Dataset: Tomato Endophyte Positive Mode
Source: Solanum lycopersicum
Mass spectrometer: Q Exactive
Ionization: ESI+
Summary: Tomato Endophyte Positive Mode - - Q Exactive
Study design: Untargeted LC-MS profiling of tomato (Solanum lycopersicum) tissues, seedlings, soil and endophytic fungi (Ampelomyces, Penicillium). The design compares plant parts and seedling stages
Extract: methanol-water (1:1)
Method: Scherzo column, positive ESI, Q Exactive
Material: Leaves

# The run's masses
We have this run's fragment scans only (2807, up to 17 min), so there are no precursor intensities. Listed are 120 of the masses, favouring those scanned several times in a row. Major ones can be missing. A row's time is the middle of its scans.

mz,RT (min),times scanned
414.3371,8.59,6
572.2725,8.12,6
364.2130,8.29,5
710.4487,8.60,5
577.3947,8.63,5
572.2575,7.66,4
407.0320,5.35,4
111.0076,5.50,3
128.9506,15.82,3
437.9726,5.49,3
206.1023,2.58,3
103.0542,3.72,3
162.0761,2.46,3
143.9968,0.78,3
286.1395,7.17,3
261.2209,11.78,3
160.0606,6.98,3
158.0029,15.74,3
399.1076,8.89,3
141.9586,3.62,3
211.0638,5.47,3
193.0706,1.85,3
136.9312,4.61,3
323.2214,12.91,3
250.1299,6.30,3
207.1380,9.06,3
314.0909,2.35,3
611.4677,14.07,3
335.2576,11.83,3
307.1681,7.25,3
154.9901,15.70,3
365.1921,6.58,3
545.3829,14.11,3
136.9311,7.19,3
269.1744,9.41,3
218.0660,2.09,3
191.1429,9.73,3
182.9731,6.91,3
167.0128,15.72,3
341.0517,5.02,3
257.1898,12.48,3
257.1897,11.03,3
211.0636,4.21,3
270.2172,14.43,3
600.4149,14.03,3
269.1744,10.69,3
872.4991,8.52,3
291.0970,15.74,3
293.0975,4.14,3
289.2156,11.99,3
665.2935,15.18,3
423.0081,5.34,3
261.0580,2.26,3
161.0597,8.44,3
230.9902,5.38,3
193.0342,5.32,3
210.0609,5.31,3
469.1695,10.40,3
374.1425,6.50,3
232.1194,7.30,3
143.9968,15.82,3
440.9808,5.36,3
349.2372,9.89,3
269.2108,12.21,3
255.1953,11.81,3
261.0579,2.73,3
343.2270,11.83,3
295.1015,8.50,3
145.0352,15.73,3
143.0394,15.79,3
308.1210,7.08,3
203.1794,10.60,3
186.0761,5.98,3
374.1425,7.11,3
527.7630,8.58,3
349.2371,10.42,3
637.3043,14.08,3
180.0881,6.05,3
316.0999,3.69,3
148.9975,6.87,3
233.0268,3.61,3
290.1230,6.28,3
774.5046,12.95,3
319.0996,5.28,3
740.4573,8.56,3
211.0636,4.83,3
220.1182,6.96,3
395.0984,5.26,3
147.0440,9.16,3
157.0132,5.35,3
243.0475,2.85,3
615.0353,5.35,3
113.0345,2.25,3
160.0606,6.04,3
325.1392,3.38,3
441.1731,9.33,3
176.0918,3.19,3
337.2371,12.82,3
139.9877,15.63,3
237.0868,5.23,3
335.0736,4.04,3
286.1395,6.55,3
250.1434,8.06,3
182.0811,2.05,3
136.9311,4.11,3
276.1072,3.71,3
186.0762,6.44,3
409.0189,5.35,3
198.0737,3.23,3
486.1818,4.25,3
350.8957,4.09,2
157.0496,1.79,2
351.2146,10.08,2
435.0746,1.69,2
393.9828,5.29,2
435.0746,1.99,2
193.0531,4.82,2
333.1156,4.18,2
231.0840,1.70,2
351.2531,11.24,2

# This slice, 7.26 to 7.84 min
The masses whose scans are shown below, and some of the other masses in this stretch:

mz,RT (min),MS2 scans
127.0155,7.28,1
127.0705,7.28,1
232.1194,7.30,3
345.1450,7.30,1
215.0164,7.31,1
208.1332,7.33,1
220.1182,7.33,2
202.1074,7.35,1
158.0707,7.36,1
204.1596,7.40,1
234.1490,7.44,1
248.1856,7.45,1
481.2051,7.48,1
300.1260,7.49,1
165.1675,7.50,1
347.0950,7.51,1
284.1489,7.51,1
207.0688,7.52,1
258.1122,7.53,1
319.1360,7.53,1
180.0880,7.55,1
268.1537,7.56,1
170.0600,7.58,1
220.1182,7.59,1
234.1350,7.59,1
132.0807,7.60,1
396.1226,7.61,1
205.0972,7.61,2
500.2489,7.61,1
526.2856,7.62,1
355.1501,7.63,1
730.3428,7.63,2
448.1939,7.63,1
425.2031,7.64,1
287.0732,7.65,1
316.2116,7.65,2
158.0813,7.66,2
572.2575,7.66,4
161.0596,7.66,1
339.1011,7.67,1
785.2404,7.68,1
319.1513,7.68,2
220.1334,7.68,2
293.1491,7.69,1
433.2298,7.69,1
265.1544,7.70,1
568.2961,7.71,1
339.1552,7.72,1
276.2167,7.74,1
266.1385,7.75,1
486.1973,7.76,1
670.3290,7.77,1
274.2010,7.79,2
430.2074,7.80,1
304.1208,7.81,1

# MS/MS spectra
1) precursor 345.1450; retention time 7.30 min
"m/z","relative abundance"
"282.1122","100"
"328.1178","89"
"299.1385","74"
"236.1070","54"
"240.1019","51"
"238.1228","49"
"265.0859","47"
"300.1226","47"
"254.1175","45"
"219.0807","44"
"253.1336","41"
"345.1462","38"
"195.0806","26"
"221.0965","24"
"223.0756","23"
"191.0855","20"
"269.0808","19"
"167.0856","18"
C18H21N2O5+; most likely C18H20N2O5 as [M+H]+. No structure assigned. Class: Carboxylic acids and derivatives.
Peak assignments:
  167.0856: C13H11+
  191.0855: C15H11+
  195.0806: C14H11O+
  219.0807: C16H11O+
  221.0965: C16H13O+
  223.0756: C15H11O2+
  236.1070: C16H14NO+
  238.1228: C16H16NO+
  240.1019: C15H14NO2+
  253.1336: C16H17N2O+ (C2H4O4 lost)
  254.1175: C16H16NO2+ (C2H5NO3 lost)
  265.0859: C17H13O3+
  269.0808: C16H13O4+ (C2H8N2O lost)
  282.1122: C17H16NO3+ (CH5NO2 lost)
  299.1385: C17H19N2O3+ (CH2O2 lost)
  300.1226: C17H18NO4+ (CH3NO lost)
  328.1178: C18H18NO5+ (NH3 lost)
  345.1462: C18H21N2O5+ (precursor)
Chance of each structure for C18H20N2O5 [M+H]+:
  NC(Cc1cccc(-c2cc(CC(N)C(=O)O)ccc2O)c1)C(=O)O (in silico), p=0.09
  NC(Cc1ccccc1-c1cc(O)ccc1CC(N)C(=O)O)C(=O)O, p=0.04
  NC(Cc1ccc(-c2cc(CC(N)C(=O)O)ccc2O)cc1)C(=O)O (in silico), p=0.03
  not listed, p=0.84

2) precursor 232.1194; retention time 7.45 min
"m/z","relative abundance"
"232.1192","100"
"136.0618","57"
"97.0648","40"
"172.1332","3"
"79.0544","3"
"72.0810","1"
Tentative composition C11H14N5O+.
Peak assignments:
  79.0544: C6H7+
  97.0648: C6H9O+
  136.0618: C5H6N5+ (C6H8O lost)
  232.1192: C11H14N5O+ (precursor)

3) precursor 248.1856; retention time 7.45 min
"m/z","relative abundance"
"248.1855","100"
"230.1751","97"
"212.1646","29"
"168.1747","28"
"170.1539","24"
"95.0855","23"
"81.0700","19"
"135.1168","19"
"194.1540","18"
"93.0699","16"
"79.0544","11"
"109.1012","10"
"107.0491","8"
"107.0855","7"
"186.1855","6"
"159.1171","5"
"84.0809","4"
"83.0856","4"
C12H26NO4+; most likely C12H25NO4 as [M+H]+. No structure assigned.
Peak assignments:
  79.0544: C6H7+
  81.0700: C6H9+
  84.0809: C5H10N+
  93.0699: C7H9+
  95.0855: C7H11+
  107.0491: C7H7O+
  107.0855: C8H11+
  109.1012: C8H13+
  135.1168: C10H15+
  159.1171: C12H15+
  168.1747: C11H22N+ (CH4O4 lost)
  170.1539: C10H20NO+ (C2H6O3 lost)
  186.1855: C11H24NO+ (CH2O3 lost)
  194.1540: C12H20NO+ (3 H2O lost)
  212.1646: C12H22NO2+ (2 H2O lost)
  230.1751: C12H24NO3+ (H2O lost)
  248.1855: C12H26NO4+ (precursor)

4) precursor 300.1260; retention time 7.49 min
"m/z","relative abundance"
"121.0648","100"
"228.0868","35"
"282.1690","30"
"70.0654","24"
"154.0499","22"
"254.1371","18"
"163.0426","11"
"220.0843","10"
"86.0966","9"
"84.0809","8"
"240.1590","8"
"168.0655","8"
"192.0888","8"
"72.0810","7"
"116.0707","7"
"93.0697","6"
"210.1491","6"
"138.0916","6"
Low-mass fragments fit 168.0655 C8H10NO3+, 154.0499 C7H8NO3+, 138.0916 C8H12NO+, 121.0648 C8H9O+, 116.0707 C5H10NO2+, 93.0697 C7H9+, 86.0966 C5H12N+, 84.0809 C5H10N+, 72.0810 C4H10N+, 70.0654 C4H8N+. Possible markers: 70.0654 (proline immonium).

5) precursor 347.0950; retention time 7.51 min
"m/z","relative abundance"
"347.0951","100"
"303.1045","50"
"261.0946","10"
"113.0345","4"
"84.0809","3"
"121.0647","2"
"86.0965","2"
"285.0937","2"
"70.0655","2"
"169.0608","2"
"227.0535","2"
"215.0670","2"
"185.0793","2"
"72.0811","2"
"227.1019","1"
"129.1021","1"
C12H20NaO10+; most likely C12H20O10 as [M+Na]+. No structure assigned.
Peak assignments:
  121.0647: C8H9O+
  261.0946: C9H18NaO7+ (C3H2O3 lost)
  285.0937: C11H18NaO7+ (CH2O3 lost)
  303.1045: C11H20NaO8+ (CO2 lost)
  347.0951: C12H20NaO10+ (precursor)

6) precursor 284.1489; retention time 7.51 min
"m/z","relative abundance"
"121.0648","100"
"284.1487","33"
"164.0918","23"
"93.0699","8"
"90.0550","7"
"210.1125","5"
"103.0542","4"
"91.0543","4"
C14H22NO5+; most likely C14H21NO5 as [M+H]+. No structure assigned.
Peak assignments:
  90.0550: C3H8NO2+
  93.0699: C7H9+
  121.0648: C8H9O+
  164.0918: C6H14NO4+
  210.1125: C11H16NO3+ (C3H6O2 lost)
  284.1487: C14H22NO5+ (precursor)
Chance of each structure for C14H21NO5 [M+H]+:
  OCC1C(O)C(O)C(O)CN1CCc1ccc(O)cc1 (in silico), p=0.14
  not listed, p=0.86

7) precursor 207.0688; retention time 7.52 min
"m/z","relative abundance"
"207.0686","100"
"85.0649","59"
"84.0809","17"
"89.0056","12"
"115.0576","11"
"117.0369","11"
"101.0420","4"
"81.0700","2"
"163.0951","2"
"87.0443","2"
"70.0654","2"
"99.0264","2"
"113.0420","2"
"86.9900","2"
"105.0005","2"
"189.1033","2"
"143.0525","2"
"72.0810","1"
Low-mass fragments fit 85.0649 C5H9O+.

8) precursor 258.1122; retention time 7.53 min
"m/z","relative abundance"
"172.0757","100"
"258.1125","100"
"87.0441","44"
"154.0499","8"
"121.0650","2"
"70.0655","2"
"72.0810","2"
Composition C15H16NO3+; not identified further.
Peak assignments:
  87.0441: C4H7O2+
  154.0499: C7H8NO3+
  172.0757: C11H10NO+ (C4H6O2 lost)
  258.1125: C15H16NO3+ (precursor)

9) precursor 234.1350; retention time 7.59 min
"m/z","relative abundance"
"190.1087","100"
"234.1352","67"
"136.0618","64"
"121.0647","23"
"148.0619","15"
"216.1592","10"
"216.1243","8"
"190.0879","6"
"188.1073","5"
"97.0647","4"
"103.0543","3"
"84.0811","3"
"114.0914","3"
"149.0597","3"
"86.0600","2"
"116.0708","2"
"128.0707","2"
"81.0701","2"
Composition C11H16N5O+; not identified further. Class: Imidazopyrimidines.
Peak assignments:
  121.0647: C8H9O+
  136.0618: C5H6N5+ (C6H10O lost)
  148.0619: C6H6N5+ (C5H10O lost)
  190.1087: C9H12N5+ (C2H4O lost)
  216.1243: C11H14N5+ (H2O lost)
  234.1352: C11H16N5O+ (precursor)

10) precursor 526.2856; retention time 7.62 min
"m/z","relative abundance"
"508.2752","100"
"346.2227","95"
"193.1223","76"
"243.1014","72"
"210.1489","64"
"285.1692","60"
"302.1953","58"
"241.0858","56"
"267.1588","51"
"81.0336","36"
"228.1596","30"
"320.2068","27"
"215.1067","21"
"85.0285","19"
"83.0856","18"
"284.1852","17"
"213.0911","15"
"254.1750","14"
Composition C23H44NO12+; not identified further.
Peak assignments:
  81.0336: C5H5O+
  83.0856: C6H11+
  85.0285: C4H5O2+
  193.1223: C12H17O2+
  210.1489: C12H20NO2+
  213.0911: C14H13O2+
  215.1067: C14H15O2+
  228.1596: C12H22NO3+
  241.0858: C15H13O3+
  243.1014: C15H15O3+
  254.1750: C14H24NO3+
  267.1588: C15H23O4+
  284.1852: C15H26NO4+
  285.1692: C15H25O5+
  302.1953: C15H28NO5+
  320.2068: C15H30NO6+
  346.2227: C17H32NO6+
  508.2752: C23H42NO11+ (H2O lost)

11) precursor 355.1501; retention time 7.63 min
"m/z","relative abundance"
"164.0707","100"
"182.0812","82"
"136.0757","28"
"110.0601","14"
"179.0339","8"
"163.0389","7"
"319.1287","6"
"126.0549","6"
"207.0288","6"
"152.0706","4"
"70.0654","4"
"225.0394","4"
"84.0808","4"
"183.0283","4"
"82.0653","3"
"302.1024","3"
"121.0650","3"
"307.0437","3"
Tentative composition C16H23N2O7+. Another ion of the same compound would help confirm this.
Peak assignments:
  70.0654: C4H8N+
  110.0601: C6H8NO+
  126.0549: C6H8NO2+
  136.0757: C8H10NO+
  152.0706: C8H10NO2+
  163.0389: C9H7O3+
  164.0707: C9H10NO2+
  179.0339: C9H7O4+
  182.0812: C9H12NO3+
  207.0288: C10H7O5+
  319.1287: C16H19N2O5+ (2 H2O lost)

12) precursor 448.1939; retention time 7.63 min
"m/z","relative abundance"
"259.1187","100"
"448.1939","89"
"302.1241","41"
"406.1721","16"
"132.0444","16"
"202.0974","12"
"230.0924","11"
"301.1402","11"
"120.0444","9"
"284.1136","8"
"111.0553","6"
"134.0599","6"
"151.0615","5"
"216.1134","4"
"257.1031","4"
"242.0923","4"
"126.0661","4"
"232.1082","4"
[M+H]+ of C19H25N7O6; best candidate, uncertain: NC1=NC2NCC(CNc3ccc(C(=O)NC(CCC(=O)O)C(=O)O)cc3)NC2C(=O)N1. Class: Carboxylic acids and derivatives.
Peak assignments:
  111.0553: C5H7N2O+
  120.0444: C7H6NO+
  132.0444: C8H6NO+
  134.0599: C8H8NO+
  151.0615: C6H7N4O+
  202.0974: C11H12N3O+
  216.1134: C12H14N3O+
  230.0924: C12H12N3O2+
  242.0923: C13H12N3O2+
  257.1031: C13H13N4O2+
  302.1241: C14H16N5O3+
  406.1721: C18H24N5O6+ (CH2N2 lost)
  448.1939: C19H26N7O6+ (precursor)
Chance of each structure for C19H25N7O6 [M+H]+:
  NC1=NC2NCC(CNc3ccc(C(=O)NC(CCC(=O)O)C(=O)O)cc3)NC2C(=O)N1, p=0.59
  not listed, p=0.41

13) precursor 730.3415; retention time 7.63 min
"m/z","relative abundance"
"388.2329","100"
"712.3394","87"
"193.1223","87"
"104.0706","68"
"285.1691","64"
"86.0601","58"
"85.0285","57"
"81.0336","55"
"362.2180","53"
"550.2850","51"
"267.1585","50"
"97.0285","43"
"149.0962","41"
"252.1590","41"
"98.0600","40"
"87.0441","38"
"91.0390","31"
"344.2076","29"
Low-mass fragments fit 149.0962 C10H13O+, 104.0706 C4H10NO2+, 98.0600 C5H8NO+, 97.0285 C5H5O2+, 91.0390 C3H7O3+, 87.0441 C4H7O2+, 86.0601 C4H8NO+, 85.0285 C4H5O2+, 81.0336 C5H5O+.

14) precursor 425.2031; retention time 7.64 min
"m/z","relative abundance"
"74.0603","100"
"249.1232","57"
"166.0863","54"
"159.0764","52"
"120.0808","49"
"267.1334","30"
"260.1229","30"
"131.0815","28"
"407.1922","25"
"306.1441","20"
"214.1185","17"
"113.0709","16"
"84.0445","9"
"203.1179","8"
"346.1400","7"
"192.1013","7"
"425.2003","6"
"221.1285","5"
C19H29N4O7+; most likely C19H28N4O7 as [M+H]+. No structure assigned.
Peak assignments:
  74.0603: C3H8NO+
  84.0445: C4H6NO+
  113.0709: C5H9N2O+
  120.0808: C8H10N+
  131.0815: C5H11N2O2+
  159.0764: C6H11N2O3+
  166.0863: C9H12NO2+
  192.1013: C11H14NO2+
  203.1179: C12H15N2O+
  214.1185: C9H16N3O3+
  221.1285: C12H17N2O2+
  249.1232: C13H17N2O3+
  267.1334: C13H19N2O4+
  306.1441: C15H20N3O4+
  346.1400: C17H20N3O5+
  407.1922: C19H27N4O6+ (H2O lost)
  425.2003: C19H29N4O7+ (precursor)
Chance of each structure for C19H28N4O7 [M+H]+:
  CC(O)C(N)C(=O)NCC(=O)NC(C(=O)NC(Cc1ccccc1)C(=O)O)C(C)O (in silico), p=0.11
  CC(O)C(NC(=O)CN)C(=O)NC(C(=O)NC(Cc1ccccc1)C(=O)O)C(C)O (in silico), p=0.04
  not listed, p=0.85

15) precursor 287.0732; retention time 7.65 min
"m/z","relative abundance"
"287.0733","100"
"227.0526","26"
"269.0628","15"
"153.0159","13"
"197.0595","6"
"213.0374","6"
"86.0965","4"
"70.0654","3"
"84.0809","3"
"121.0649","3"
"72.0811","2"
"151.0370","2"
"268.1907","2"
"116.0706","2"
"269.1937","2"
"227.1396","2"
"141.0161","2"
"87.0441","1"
Precursor loses H2O to 269.0628, C2H4O2 to 227.0526. Low-mass fragments fit 121.0649 C8H9O+, 116.0706 C5H10NO2+, 87.0441 C4H7O2+, 86.0965 C5H12N+, 84.0809 C5H10N+, 72.0811 C4H10N+, 70.0654 C4H8N+. Possible markers: 86.0965 (leucine or isoleucine immonium).

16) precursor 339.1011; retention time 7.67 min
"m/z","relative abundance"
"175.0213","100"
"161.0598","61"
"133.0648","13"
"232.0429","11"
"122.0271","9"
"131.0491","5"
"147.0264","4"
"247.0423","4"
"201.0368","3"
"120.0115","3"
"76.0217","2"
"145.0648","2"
Formula candidates: C15H19N2O5S+, score 0.77. If right, neutral C15H18N2O5S, [M+H]+. If C15H19N2O5S+: fragments: 247.0423 C13H11O3S+, 232.0429 C12H10NO2S+, 175.0213 C10H7OS+, 161.0598 C10H9O2+, 147.0264 C9H7S+, 133.0648 C9H9O+, 131.0491 C9H7O+, 122.0271 C3H8NO2S+.

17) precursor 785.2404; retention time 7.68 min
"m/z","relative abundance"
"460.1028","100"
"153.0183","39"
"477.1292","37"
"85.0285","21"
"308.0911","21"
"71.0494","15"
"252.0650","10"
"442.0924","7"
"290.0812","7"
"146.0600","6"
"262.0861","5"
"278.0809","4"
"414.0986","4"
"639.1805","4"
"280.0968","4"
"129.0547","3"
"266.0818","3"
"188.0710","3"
Low-mass fragments fit 85.0285 C4H5O2+, 71.0494 C4H7O+.

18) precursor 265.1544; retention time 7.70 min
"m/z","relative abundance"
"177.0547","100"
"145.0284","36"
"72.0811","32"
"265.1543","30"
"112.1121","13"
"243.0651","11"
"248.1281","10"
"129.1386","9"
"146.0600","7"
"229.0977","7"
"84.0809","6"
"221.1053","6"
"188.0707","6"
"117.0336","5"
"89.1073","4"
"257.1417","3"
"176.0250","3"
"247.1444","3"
Likely Feruloylputrescine, COc1cc(C=CC(=O)NCCCCN)ccc1O (C14H20N2O3, [M+H]+). Class: Cinnamic acids and derivatives.
Peak assignments:
  72.0811: C4H10N+
  84.0809: C5H10N+
  89.1073: C4H13N2+
  112.1121: C7H14N+
  117.0336: C8H5O+
  129.1386: C7H17N2+
  145.0284: C9H5O2+
  146.0600: C9H8NO+
  177.0547: C10H9O3+ feruloyl acylium
  188.0707: C11H10NO2+
  248.1281: C14H18NO3+ (NH3 lost)
  265.1543: C14H21N2O3+ (precursor)
Chance of each structure for C14H20N2O3 [M+H]+:
  Feruloylputrescine, COc1cc(C=CC(=O)NCCCCN)ccc1O, p=0.86
  not listed, p=0.14

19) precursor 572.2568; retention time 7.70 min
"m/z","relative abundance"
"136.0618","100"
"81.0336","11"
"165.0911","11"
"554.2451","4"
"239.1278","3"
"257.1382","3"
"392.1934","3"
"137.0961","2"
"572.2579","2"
Low-mass fragments fit 136.0618 C5H6N5+, 81.0336 C5H5O+. Possible markers: 136.0618 (protonated adenine). Formula candidates: C24H38N5O11+, score 0.49.

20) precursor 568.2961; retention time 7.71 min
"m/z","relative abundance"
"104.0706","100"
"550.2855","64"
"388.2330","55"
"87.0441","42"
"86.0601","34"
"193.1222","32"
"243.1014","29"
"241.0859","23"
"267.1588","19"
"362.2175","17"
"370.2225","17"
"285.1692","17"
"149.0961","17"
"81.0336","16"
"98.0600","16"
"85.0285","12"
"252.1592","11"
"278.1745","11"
Composition C25H46NO13+; not identified further.
Peak assignments:
  81.0336: C5H5O+
  85.0285: C4H5O2+
  86.0601: C4H8NO+
  87.0441: C4H7O2+
  98.0600: C5H8NO+
  104.0706: C4H10NO2+
  149.0961: C10H13O+
  193.1222: C12H17O2+
  241.0859: C15H13O3+
  243.1014: C15H15O3+
  252.1592: C14H22NO3+
  267.1588: C15H23O4+
  278.1745: C16H24NO3+
  285.1692: C15H25O5+
  362.2175: C17H32NO7+
  370.2225: C19H32NO6+
  388.2330: C19H34NO7+
  550.2855: C25H44NO12+ (H2O lost)

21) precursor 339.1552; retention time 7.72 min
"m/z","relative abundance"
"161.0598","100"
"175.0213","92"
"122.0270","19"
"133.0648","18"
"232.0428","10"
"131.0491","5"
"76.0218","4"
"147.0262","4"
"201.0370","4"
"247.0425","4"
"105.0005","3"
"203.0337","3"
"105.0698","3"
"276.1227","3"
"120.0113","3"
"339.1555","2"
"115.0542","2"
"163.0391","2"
C16H23N2O6+; most likely C16H22N2O6 as [M+H]+. No structure assigned. This scan alone may not settle the call.
Peak assignments:
  131.0491: C9H7O+
  133.0648: C9H9O+
  161.0598: C10H9O2+
  339.1555: C16H23N2O6+ (precursor)

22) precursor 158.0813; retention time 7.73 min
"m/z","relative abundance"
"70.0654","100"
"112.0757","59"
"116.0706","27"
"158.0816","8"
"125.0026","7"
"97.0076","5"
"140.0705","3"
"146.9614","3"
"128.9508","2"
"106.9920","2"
Likely N-acetylproline, CC(=O)N1CCCC1C(=O)O (C7H11NO3, [M+H]+). Class: Carboxylic acids and derivatives.
Peak assignments:
  70.0654: C4H8N+ pyrrolinium (proline/pyrrolidine immonium)
  112.0757: C6H10NO+ (CH2O2 lost)
  116.0706: C5H10NO2+ (C2H2O lost)
  158.0816: C7H12NO3+ (precursor)
Chance of each structure for C7H11NO3 [M+H]+:
  N-acetylproline, CC(=O)N1CCCC1C(=O)O, p=0.78
  2-acetamidopent-4-enoic acid, C=CCC(NC(C)=O)C(=O)O, p=0.03
  not listed, p=0.19

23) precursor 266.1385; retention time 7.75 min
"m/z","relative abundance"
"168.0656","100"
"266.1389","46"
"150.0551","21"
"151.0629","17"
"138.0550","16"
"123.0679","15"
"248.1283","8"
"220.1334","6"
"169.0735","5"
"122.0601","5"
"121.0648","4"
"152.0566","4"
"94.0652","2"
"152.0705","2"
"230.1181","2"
Composition C14H20NO4+; not identified further. Class: Pyridines and derivatives.
Peak assignments:
  122.0601: C7H8NO+
  123.0679: C7H9NO+•
  138.0550: C7H8NO2+
  150.0551: C8H8NO2+
  151.0629: C8H9NO2+•
  168.0656: C8H10NO3+ (C6H10O lost)
  220.1334: C13H18NO2+ (CH2O2 lost)
  248.1283: C14H18NO3+ (H2O lost)
  266.1389: C14H20NO4+ (precursor)

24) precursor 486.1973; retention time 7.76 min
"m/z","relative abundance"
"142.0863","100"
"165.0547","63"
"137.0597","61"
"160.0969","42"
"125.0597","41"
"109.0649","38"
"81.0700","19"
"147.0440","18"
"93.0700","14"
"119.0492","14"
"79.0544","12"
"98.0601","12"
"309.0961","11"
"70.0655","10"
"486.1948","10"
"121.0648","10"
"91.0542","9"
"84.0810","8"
Composition C22H32NO11+; not identified further.
Peak assignments:
  70.0655: C4H8N+
  79.0544: C6H7+
  81.0700: C6H9+
  84.0810: C5H10N+
  91.0542: C7H7+
  93.0700: C7H9+
  98.0601: C5H8NO+
  109.0649: C7H9O+
  119.0492: C8H7O+
  121.0648: C8H9O+
  125.0597: C7H9O2+
  137.0597: C8H9O2+
  142.0863: C7H12NO2+
  147.0440: C9H7O2+
  160.0969: C7H14NO3+
  165.0547: C9H9O3+
  309.0961: C15H17O7+
  486.1948: C22H32NO11+ (precursor)

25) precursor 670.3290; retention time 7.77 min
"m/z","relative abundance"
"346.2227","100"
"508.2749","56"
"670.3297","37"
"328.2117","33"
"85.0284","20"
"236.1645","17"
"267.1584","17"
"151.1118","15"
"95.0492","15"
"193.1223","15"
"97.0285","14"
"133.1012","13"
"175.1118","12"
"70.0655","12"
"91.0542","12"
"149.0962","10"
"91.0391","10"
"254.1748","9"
Precursor loses C6H10O5 to 508.2749, C12H20O10 to 346.2227. Formula candidates: C29H52NO16+, score 0.69; C40H49NO6P+, score 0.23. If right, neutral C29H51NO16, [M+H]+. If C29H52NO16+: assigned product ions: 508.2749 C23H42NO11+, 346.2227 C17H32NO6+, 328.2117 C17H30NO5+, 267.1584 C15H23O4+, 254.1748 C14H24NO3+, 236.1645 C14H22NO2+, 193.1223 C12H17O2+, 175.1118 C12H15O+, 151.1118 C10H15O+, 149.0962 C10H13O+, 133.1012 C10H13+, 97.0285 C5H5O2+, 95.0492 C6H7O+, 91.0542 C7H7+, 91.0391 C3H7O3+, 85.0284 C4H5O2+, 70.0655 C4H8N+.

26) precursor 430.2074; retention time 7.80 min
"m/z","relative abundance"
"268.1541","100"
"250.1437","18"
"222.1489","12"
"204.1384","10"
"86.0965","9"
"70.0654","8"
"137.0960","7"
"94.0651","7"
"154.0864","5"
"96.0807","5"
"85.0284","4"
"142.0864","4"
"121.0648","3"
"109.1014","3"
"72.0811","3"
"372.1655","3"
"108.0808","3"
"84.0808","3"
Composition C20H32NO9+; not identified further.
Peak assignments:
  70.0654: C4H8N+
  85.0284: C4H5O2+
  86.0965: C5H12N+
  94.0651: C6H8N+
  96.0807: C6H10N+
  137.0960: C9H13O+
  154.0864: C8H12NO2+
  204.1384: C13H18NO+
  222.1489: C13H20NO2+
  250.1437: C14H20NO3+
  268.1541: C14H22NO4+

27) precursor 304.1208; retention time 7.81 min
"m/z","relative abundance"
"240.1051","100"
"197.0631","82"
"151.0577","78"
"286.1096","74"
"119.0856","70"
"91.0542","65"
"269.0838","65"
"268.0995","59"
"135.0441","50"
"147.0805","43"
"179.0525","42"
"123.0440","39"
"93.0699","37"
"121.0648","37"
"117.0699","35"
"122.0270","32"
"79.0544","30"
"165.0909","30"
Composition C13H22NO5S+; not identified further.
Peak assignments:
  79.0544: C6H7+
  91.0542: C7H7+
  93.0699: C7H9+
  117.0699: C9H9+
  119.0856: C9H11+
  121.0648: C8H9O+
  122.0270: C3H8NO2S+
  123.0440: C7H7O2+
  135.0441: C8H7O2+
  147.0805: C10H11O+
  151.0577: C9H11S+
  165.0909: C10H13O2+
  179.0525: C10H11OS+
  197.0631: C10H13O2S+
  240.1051: C12H18NO2S+ (CH2O2 + H2O lost)
  268.0995: C13H18NO3S+ (2 H2O lost)
  269.0838: C13H17O4S+ (H2O + NH3 lost)

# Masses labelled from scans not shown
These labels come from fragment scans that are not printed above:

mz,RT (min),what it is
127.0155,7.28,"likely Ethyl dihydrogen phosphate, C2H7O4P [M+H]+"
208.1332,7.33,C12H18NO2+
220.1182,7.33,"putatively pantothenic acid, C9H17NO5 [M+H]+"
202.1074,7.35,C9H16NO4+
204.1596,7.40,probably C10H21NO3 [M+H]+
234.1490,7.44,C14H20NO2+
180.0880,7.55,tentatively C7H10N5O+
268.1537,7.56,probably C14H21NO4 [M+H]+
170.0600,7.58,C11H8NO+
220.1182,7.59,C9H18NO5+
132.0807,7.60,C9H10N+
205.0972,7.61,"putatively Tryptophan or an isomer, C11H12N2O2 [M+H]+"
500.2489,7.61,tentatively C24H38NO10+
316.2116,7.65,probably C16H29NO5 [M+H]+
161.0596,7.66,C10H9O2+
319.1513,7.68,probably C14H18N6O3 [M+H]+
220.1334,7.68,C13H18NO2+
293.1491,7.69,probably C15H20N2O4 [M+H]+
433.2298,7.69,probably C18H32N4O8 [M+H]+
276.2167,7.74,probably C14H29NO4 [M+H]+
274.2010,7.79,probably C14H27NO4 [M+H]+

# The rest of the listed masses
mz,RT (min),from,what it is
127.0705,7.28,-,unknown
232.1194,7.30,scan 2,tentatively C11H14N5O+
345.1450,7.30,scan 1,probably C18H20N2O5 [M+H]+
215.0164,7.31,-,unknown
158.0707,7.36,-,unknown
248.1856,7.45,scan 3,probably C12H25NO4 [M+H]+
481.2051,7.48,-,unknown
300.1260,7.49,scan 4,unknown
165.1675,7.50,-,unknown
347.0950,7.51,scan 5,probably C12H20O10 [M+Na]+
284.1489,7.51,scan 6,probably C14H21NO5 [M+H]+
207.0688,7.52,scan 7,unknown
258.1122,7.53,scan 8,C15H16NO3+
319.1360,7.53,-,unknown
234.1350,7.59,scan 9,C11H16N5O+
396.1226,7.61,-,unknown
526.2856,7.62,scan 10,C23H44NO12+
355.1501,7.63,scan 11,tentatively C16H23N2O7+
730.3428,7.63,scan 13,unknown
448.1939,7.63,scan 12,"tentatively NC1=NC2NCC(CNc3ccc(C(=O)NC(CCC(=O)O)C(=O)O)cc3)NC2C(=O)N1, C19H25N7O6 [M+H]+"
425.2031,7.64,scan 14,probably C19H28N4O7 [M+H]+
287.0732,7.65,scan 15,unknown
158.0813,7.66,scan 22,"likely N-acetylproline, C7H11NO3 [M+H]+"
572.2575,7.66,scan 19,unknown
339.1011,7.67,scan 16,unknown
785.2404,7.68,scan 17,unknown
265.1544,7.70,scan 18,"likely Feruloylputrescine, C14H20N2O3 [M+H]+"
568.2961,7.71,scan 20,C25H46NO13+
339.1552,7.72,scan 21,probably C16H22N2O6 [M+H]+
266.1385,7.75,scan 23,C14H20NO4+
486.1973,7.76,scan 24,C22H32NO11+
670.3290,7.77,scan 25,unknown
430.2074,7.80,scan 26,C20H32NO9+
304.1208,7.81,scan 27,C13H22NO5S+